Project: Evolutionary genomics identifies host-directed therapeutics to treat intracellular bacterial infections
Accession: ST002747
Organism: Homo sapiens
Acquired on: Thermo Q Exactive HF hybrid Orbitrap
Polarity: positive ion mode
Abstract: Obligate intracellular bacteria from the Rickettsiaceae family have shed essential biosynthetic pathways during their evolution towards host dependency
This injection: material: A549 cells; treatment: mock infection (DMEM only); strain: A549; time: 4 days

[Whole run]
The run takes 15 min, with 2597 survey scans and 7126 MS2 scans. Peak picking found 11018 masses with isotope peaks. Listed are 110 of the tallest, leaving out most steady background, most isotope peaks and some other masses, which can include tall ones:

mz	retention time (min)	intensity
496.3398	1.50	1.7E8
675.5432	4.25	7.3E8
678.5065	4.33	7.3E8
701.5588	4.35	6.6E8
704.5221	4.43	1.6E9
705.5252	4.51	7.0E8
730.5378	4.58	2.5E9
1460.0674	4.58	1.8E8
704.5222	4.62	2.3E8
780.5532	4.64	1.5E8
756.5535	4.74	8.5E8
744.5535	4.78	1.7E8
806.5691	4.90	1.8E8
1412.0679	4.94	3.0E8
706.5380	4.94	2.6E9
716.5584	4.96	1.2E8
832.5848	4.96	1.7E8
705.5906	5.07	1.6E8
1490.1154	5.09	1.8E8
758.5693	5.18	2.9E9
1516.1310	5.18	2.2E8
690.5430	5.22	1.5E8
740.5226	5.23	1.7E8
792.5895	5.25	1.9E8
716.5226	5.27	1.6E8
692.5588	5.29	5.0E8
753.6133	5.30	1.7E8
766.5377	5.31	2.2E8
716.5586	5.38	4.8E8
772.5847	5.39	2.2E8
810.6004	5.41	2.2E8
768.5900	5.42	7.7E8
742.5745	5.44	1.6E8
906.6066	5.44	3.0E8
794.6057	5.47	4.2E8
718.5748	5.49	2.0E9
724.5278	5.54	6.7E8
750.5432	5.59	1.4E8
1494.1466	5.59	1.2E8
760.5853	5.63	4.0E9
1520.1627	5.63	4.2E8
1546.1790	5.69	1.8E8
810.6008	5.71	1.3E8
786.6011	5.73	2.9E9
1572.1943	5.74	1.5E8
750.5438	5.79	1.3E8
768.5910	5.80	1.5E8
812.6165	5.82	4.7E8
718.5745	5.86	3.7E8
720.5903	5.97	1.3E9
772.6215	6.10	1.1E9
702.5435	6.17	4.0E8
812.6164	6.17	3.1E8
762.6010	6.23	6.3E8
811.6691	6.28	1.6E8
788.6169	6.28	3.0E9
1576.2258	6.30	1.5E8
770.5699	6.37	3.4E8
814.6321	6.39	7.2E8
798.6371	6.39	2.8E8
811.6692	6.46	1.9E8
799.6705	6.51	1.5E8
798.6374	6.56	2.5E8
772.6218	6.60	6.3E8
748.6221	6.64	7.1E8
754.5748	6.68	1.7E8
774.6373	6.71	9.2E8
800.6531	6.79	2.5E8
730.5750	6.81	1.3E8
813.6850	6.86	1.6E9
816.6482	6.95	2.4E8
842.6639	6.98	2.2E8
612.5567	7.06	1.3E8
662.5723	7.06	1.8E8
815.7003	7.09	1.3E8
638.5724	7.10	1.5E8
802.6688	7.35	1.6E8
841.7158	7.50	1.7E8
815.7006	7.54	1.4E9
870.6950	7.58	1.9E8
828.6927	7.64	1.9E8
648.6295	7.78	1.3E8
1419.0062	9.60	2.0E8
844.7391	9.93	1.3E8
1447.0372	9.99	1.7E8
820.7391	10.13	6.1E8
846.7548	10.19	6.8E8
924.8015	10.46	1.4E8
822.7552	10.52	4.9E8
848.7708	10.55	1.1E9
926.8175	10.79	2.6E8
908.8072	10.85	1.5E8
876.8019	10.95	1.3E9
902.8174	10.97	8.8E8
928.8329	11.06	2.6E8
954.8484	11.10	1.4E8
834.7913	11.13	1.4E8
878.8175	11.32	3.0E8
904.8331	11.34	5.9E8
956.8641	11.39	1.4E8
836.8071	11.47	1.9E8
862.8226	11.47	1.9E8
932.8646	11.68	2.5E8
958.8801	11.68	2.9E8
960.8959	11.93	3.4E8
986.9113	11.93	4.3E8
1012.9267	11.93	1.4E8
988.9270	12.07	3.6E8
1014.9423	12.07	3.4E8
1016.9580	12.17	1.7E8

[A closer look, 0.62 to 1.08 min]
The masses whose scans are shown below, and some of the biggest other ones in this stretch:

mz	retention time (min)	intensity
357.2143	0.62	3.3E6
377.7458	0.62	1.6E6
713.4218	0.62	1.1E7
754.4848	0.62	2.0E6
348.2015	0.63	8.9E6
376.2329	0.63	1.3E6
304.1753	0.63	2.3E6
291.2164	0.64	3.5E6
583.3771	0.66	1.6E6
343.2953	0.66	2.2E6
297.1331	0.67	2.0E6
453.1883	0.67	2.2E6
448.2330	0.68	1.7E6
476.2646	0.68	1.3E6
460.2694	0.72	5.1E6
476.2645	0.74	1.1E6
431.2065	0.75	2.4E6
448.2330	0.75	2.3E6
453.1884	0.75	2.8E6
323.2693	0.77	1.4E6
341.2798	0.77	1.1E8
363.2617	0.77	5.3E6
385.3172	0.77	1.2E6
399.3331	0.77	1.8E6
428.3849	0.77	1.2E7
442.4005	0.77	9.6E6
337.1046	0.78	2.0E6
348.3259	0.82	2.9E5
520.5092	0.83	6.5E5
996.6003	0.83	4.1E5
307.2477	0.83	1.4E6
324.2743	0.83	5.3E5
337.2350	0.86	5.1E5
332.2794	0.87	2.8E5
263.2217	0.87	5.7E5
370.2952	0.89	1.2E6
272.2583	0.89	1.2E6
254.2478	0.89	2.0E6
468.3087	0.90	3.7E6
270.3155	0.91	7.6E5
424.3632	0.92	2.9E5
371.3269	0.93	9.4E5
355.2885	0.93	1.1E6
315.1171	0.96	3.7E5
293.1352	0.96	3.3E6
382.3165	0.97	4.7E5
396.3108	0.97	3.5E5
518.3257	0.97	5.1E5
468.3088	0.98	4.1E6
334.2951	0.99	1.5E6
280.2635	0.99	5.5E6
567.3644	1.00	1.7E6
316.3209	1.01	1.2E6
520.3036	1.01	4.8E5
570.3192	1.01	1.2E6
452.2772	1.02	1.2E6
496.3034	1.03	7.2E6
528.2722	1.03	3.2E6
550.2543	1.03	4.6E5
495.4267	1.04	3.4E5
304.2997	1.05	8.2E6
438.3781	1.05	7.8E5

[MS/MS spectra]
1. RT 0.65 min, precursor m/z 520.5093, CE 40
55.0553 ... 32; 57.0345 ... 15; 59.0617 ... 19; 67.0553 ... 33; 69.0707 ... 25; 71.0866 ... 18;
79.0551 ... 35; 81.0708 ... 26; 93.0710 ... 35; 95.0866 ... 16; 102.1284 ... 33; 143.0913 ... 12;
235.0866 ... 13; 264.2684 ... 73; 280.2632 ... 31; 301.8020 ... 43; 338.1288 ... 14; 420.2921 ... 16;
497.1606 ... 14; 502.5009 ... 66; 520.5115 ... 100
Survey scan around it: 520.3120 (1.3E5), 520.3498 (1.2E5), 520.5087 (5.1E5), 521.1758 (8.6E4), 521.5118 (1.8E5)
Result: Ion formula C34H66NO2+; adduct and structure open.
Fragment ions:
  55.0553 C4H7+
  57.0345 C3H5O+
  67.0553 C5H7+
  69.0707 C5H9+
  71.0866 C5H11+
  79.0551 C6H7+
  81.0708 C6H9+
  93.0710 C7H9+
  95.0866 C7H11+
  102.1284 C6H16N+
  502.5009 C34H64NO+ (loss of H2O)
  520.5115 C34H66NO2+ (precursor)

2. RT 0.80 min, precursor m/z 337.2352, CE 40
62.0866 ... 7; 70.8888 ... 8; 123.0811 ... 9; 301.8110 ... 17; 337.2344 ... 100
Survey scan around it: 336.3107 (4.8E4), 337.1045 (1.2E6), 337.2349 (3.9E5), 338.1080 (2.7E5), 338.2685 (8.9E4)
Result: Best ion formula, uncertain: C18H34NaO4+. Another ion of the same compound would help confirm this. The spectrum may be mixed.

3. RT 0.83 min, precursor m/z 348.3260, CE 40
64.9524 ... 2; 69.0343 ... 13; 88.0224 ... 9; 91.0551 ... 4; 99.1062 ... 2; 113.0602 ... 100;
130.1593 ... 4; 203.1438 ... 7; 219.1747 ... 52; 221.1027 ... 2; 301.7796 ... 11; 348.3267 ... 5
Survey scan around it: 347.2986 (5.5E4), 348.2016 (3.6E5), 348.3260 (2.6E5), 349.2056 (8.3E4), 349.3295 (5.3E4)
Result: Best ion formula, uncertain: C23H42NO+. Much of the strong signal is not assigned to this ion. The spectrum may be mixed.

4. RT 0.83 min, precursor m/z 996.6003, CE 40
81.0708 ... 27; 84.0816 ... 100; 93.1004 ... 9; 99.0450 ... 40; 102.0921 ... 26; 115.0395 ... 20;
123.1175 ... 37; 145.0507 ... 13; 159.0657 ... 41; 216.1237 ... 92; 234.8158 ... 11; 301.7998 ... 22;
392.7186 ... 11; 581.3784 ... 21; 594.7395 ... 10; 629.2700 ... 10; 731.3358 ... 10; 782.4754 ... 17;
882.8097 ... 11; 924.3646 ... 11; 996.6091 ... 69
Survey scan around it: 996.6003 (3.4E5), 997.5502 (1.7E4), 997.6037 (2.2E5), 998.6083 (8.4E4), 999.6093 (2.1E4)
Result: Fragments with one fitting formula: 145.0507 C6H9O4+, 123.1175 C9H15+, 115.0395 C5H7O3+, 102.0921 C5H12NO+, 99.0450 C5H7O2+, 84.0816 C5H10N+, 81.0708 C6H9+. Often a marker: 84.0816 (lysine or pipecolate immonium); isomers are possible. No confident formula. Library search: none.

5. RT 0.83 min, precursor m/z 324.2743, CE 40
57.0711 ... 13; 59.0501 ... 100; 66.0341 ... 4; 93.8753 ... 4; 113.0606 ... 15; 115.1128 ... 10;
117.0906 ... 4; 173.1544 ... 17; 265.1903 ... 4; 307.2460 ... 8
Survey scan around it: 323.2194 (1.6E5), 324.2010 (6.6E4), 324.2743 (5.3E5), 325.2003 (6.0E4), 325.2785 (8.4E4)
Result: C16H38NO5+; most likely C16H34O5 as [M+NH4]+. No structure assigned. Likely class: Organooxygen compounds.
Fragment ions:
  57.0711 C4H9+
  59.0501 C3H7O+
  113.0606 C6H9O2+
  115.1128 C7H15O+
  173.1544 C10H21O2+

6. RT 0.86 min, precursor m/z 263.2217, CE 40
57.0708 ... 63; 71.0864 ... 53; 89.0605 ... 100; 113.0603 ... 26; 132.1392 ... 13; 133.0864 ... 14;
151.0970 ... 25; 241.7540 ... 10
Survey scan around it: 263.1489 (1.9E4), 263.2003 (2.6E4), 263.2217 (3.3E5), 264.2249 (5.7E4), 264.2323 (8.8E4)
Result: [M+H]+ of C14H30O4; best candidate, uncertain: 2-[2-(2-octoxyethoxy)ethoxy]ethanol, CCCCCCCCOCCOCCOCCO. Likely class: Organooxygen compounds.
Fragment ions:
  57.0708 C4H9+
  71.0864 C5H11+
  113.0603 C6H9O2+
  151.0970 C6H15O4+
Chance of each structure for C14H30O4 [M+H]+:
  57% 2-[2-(2-octoxyethoxy)ethoxy]ethanol, CCCCCCCCOCCOCCOCCO
  4% 2-[2-[2-(2-ethylhexoxy)ethoxy]ethoxy]ethanol, CCCCC(CC)COCCOCCOCCO
  39% not listed

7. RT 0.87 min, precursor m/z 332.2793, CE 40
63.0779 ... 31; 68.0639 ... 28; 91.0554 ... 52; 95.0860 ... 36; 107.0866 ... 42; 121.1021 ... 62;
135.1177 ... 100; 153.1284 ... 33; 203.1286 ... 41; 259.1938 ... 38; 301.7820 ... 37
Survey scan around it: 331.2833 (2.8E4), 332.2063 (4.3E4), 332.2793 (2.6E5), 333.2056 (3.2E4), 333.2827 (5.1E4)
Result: Best ion formula, uncertain: C18H38NO4+.
Fragment ions:
  91.0554 C7H7+
  95.0860 C7H11+
  107.0866 C8H11+
  121.1021 C9H13+
  135.1177 C10H15+
  153.1284 C10H17O+
  203.1286 C10H19O4+
Chance of each structure for C18H34O4 [M+NH4]+:
  22% 3-butanoyloxytetradecanoic acid, CCCCCCCCCCCC(CC(=O)O)OC(=O)CCC
  13% 3-acetyloxyhexadecanoic acid, CCCCCCCCCCCCCC(CC(=O)O)OC(C)=O
  7% 3-pentanoyloxytridecanoic acid, CCCCCCCCCCC(CC(=O)O)OC(=O)CCCC
  6% 8-butanoyloxytetradecanoic acid, CCCCCCC(CCCCCCC(=O)O)OC(=O)CCC
  52% not listed

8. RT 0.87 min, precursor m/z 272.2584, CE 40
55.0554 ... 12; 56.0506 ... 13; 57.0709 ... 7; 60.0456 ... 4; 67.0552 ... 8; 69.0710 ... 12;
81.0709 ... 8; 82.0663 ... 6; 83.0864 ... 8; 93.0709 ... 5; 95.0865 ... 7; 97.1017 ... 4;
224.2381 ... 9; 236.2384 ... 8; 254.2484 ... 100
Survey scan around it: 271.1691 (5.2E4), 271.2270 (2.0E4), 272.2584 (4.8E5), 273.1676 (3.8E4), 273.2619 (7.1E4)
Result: C16H34NO2+; most likely C16H33NO2 as [M+H]+. No structure assigned.

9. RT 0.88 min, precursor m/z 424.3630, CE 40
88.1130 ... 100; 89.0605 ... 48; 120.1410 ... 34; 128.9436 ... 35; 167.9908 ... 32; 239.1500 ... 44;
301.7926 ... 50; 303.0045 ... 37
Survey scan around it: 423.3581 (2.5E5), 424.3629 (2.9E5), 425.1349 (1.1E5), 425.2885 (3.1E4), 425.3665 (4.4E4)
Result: Ion formula C22H50NO6+; adduct and structure open. Likely class: Organooxygen compounds. A better scan would help confirm this.
Fragment ions:
  239.1500 C10H23O6+

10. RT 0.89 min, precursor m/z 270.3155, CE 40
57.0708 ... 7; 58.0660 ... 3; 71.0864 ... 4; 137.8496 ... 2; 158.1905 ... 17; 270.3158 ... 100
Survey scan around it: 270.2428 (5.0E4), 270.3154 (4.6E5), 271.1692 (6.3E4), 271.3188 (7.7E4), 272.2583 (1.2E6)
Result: C18H40N+; most likely C18H40N as [M]+. No structure assigned.
Fragment ions:
  57.0708 C4H9+
  58.0660 C3H8N+
  71.0864 C5H11+
  158.1905 C10H24N+
  270.3158 C18H40N+ (precursor)
Chance of each structure for C18H40N [M]+:
  29% Dimethyldioctylammonium, CCCCCCCC[N+](C)(C)CCCCCCCC
  71% not listed

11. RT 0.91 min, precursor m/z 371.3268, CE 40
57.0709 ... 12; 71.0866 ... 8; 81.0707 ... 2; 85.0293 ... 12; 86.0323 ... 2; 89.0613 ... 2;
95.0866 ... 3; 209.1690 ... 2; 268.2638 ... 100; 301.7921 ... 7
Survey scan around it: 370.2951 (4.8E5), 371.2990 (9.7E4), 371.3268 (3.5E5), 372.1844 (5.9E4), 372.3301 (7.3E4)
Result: Ion formula C21H43N2O3+; adduct and structure open. A better scan would help confirm this.

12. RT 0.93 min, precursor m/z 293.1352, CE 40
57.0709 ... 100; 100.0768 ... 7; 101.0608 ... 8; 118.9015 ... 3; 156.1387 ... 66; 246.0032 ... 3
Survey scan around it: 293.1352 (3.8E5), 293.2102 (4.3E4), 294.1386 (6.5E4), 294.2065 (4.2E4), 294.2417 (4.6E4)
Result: Fragments with one fitting formula: 101.0608 C5H9O2+, 100.0768 C5H10NO+. No confident formula. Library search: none.

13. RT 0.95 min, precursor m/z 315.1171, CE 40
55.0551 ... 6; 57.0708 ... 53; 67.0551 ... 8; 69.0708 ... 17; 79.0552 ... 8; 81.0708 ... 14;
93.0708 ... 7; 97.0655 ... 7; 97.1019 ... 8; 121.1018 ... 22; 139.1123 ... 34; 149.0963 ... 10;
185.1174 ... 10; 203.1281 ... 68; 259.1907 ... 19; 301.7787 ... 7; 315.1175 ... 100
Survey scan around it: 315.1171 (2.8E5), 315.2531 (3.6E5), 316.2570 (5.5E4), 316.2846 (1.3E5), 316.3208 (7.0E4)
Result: Fragments with one fitting formula: 121.1018 C9H13+, 97.1019 C7H13+, 97.0655 C6H9O+, 93.0708 C7H9+, 81.0708 C6H9+, 79.0552 C6H7+, 69.0708 C5H9+, 67.0551 C5H7+, 55.0551 C4H7+. No confident formula. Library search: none. The spectrum may be mixed.

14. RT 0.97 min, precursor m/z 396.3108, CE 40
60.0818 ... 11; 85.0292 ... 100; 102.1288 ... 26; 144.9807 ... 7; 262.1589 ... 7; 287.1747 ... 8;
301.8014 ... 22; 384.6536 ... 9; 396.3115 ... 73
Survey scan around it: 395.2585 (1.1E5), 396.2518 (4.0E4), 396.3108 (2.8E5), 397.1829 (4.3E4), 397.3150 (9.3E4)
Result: Best ion formula, uncertain: C23H42NO4+. Likely class: Fatty Acyls.
Fragment ions:
  60.0818 C3H10N+
  85.0292 C4H5O2+
  102.1288 C6H16N+
  396.3115 C23H42NO4+ (precursor)

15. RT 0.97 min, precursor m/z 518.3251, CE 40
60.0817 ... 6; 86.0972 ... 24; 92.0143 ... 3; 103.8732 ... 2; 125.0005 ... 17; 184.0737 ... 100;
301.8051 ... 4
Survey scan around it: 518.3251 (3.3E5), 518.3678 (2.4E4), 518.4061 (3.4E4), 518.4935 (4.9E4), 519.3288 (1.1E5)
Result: C26H49NO7P+; most likely C26H48NO7P as [M+H]+. No structure assigned. Likely class: Glycerophospholipids.
Fragment ions:
  60.0817 C3H10N+
  86.0972 C5H12N+
  125.0005 C2H6O4P+
  184.0737 C5H15NO4P+

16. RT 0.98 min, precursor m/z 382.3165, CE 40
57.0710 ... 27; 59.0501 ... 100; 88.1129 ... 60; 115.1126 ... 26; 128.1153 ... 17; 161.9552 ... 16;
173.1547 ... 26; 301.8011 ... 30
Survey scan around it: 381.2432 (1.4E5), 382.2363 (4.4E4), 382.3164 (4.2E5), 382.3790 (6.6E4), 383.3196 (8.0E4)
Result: Best ion formula, uncertain: C19H44NO6+. Likely class: Organooxygen compounds.
Fragment ions:
  57.0710 C4H9+
  59.0501 C3H7O+
  115.1126 C7H15O+
  173.1547 C10H21O2+

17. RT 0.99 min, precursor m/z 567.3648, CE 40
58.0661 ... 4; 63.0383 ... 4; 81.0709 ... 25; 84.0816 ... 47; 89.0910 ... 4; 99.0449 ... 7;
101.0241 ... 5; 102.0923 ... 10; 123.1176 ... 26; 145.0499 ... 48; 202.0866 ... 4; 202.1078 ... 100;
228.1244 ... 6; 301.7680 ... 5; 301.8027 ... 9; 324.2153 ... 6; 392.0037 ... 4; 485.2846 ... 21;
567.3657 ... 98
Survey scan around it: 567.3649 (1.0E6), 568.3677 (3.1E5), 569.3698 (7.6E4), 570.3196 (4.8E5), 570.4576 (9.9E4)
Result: C30H51N2O8+; most likely C30H50N2O8 as [M+H]+. No structure assigned.
Fragment ions:
  58.0661 C3H8N+
  81.0709 C6H9+
  84.0816 C5H10N+
  99.0449 C5H7O2+
  101.0241 C4H5O3+
  102.0923 C5H12NO+
  123.1176 C9H15+
  145.0499 C6H9O4+
  202.1078 C9H16NO4+
  228.1244 C11H18NO4+
  567.3657 C30H51N2O8+ (precursor)

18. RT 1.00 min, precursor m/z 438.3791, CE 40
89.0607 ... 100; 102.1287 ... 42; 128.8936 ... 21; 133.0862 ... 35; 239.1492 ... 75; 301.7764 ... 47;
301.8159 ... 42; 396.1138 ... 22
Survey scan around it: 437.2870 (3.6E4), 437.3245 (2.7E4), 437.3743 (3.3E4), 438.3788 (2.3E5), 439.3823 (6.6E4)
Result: Ion formula C23H52NO6+; adduct and structure open. A better scan would help confirm this.

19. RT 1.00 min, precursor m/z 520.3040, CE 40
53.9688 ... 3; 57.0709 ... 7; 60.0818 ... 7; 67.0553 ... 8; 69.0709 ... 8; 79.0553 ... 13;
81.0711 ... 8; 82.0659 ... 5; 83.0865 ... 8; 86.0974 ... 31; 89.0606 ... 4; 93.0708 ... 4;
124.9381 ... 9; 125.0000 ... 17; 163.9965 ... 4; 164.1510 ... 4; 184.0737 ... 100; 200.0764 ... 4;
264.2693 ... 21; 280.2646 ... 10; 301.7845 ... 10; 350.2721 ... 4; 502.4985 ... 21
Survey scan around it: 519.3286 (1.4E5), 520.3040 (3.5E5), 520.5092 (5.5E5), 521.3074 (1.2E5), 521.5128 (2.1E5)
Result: Fragments with one fitting formula: 86.0974 C5H12N+, 83.0865 C6H11+, 69.0709 C5H9+. No confident formula. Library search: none. The spectrum may be mixed.

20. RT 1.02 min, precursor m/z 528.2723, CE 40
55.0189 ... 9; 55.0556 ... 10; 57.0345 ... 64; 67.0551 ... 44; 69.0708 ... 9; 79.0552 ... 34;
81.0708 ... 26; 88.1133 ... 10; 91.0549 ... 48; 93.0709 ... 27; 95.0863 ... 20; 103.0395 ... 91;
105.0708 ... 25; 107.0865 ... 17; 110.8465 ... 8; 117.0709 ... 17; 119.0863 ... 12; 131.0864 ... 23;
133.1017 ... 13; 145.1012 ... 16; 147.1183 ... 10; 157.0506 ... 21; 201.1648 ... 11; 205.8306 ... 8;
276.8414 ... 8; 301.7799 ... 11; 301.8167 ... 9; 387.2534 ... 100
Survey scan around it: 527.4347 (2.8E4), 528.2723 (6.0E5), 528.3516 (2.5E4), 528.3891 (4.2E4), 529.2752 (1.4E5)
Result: Best ion formula, uncertain: C26H43NO8P+. Likely class: Glycerophospholipids.
Fragment ions:
  55.0189 C3H3O+
  57.0345 C3H5O+
  67.0551 C5H7+
  69.0708 C5H9+
  79.0552 C6H7+
  81.0708 C6H9+
  88.1133 C5H14N+
  91.0549 C7H7+
  93.0709 C7H9+
  95.0863 C7H11+
  103.0395 C4H7O3+
  105.0708 C8H9+
  107.0865 C8H11+
  117.0709 C9H9+
  119.0863 C9H11+
  131.0864 C10H11+
  133.1017 C10H13+
  145.1012 C11H13+
  147.1183 C11H15+
  157.0506 C7H9O4+
  201.1648 C15H21+

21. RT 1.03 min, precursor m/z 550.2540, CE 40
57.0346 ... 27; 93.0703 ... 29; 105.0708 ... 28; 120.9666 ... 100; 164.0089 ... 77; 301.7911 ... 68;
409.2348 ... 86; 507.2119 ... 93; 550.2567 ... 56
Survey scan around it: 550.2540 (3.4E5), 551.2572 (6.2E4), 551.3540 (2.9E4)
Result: Best ion formula, uncertain: C26H42NNaO8P+. Another ion of the same compound would help confirm this.

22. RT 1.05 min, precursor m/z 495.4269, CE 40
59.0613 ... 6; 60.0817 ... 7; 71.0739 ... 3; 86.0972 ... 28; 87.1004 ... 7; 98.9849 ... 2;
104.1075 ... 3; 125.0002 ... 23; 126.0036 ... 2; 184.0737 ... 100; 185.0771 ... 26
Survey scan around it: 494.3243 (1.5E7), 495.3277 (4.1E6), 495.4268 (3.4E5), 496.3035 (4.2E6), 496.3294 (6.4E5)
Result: Fragments with one fitting formula: 86.0972 C5H12N+, 60.0817 C3H10N+. No confident formula. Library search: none. The spectrum may be mixed.

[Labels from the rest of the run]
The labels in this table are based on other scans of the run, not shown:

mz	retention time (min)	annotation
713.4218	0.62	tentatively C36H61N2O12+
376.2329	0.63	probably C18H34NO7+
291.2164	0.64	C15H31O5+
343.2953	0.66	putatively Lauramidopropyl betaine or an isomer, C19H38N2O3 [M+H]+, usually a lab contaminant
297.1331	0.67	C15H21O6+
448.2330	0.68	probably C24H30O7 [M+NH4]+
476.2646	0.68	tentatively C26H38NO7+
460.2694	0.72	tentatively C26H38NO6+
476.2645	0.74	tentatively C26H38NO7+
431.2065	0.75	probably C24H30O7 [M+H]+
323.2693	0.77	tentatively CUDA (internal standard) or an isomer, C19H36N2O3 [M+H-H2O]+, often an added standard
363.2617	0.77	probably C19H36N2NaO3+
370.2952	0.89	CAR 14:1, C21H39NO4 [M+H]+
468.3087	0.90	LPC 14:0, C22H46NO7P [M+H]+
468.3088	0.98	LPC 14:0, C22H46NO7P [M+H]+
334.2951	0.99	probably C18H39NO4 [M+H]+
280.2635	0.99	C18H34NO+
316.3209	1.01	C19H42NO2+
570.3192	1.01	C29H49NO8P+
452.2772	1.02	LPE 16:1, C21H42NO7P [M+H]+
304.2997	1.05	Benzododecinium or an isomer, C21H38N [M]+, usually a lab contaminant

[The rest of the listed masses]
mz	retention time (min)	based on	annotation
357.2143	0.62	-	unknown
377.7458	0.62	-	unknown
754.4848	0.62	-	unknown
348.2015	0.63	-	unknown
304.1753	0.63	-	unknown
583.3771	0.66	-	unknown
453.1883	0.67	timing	probably [M+Na]+ of the molecule that gives 448.2330 (C24H30O7)
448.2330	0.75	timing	probably [M+NH4]+ of the molecule that gives 431.2065 (C24H30O7)
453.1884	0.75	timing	probably [M+Na]+ of the molecule that gives 431.2065 (C24H30O7)
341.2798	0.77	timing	probably [M+H]+ of the molecule that gives 323.2693 (tentatively CUDA (internal standard) or an isomer), often an added standard
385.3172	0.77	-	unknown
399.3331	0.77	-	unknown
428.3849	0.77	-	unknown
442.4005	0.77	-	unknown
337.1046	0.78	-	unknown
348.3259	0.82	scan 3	tentatively C23H42NO+ (the spectrum may be mixed)
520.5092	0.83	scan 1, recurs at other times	C34H66NO2+ (perhaps background, or a peak's tail)
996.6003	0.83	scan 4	unknown
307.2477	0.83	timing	probably [M+H]+ of the molecule that gives 324.2743 (C16H34O5)
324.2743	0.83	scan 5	probably C16H34O5 [M+NH4]+
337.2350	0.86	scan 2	tentatively C18H34NaO4+ (the spectrum may be mixed)
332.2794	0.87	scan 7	tentatively C18H38NO4+
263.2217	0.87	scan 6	tentatively 2-[2-(2-octoxyethoxy)ethoxy]ethanol, C14H30O4 [M+H]+, usually a lab contaminant
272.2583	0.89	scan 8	probably C16H33NO2 [M+H]+
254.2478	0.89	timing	probably [M+H-H2O]+ of the molecule that gives 272.2583 (C16H33NO2)
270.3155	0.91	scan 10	probably C18H40N [M]+
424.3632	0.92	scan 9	probably C22H50NO6+
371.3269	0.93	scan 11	probably C21H43N2O3+
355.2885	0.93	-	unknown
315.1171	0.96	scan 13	unknown
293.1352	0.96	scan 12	unknown
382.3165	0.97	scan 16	tentatively C19H44NO6+
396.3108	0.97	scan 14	tentatively C23H42NO4+
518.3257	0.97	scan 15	probably C26H48NO7P [M+H]+
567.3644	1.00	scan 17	probably C30H50N2O8 [M+H]+
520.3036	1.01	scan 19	unknown
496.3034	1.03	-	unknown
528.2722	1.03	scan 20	tentatively C26H43NO8P+
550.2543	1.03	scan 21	tentatively C26H42NNaO8P+
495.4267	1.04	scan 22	unknown
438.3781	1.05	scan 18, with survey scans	probably an isotope peak of 437.3738, and not the ion that its scan alone suggests

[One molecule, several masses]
- At 0.68 min, 2 masses probably come from one molecule, C24H30O7: 448.2330 [M+NH4]+ and 453.1883 [M+Na]+.
- At 0.75 min, 3 masses probably come from one molecule, C24H30O7: 431.2065 [M+H]+, 453.1884 [M+Na]+ and 448.2330 [M+NH4]+.
- At 0.77 min, 2 masses probably come from one molecule, tentatively CUDA (internal standard) or an isomer (C19H36N2O3), often an added standard: 323.2693 [M+H-H2O]+ and 341.2798 [M+H]+.
- At 0.83 min, 2 masses probably come from one molecule, C16H34O5: 324.2743 [M+NH4]+ and 307.2477 [M+H]+.
- At 0.89 min, 2 masses probably come from one molecule, C16H33NO2: 272.2583 [M+H]+ and 254.2478 [M+H-H2O]+.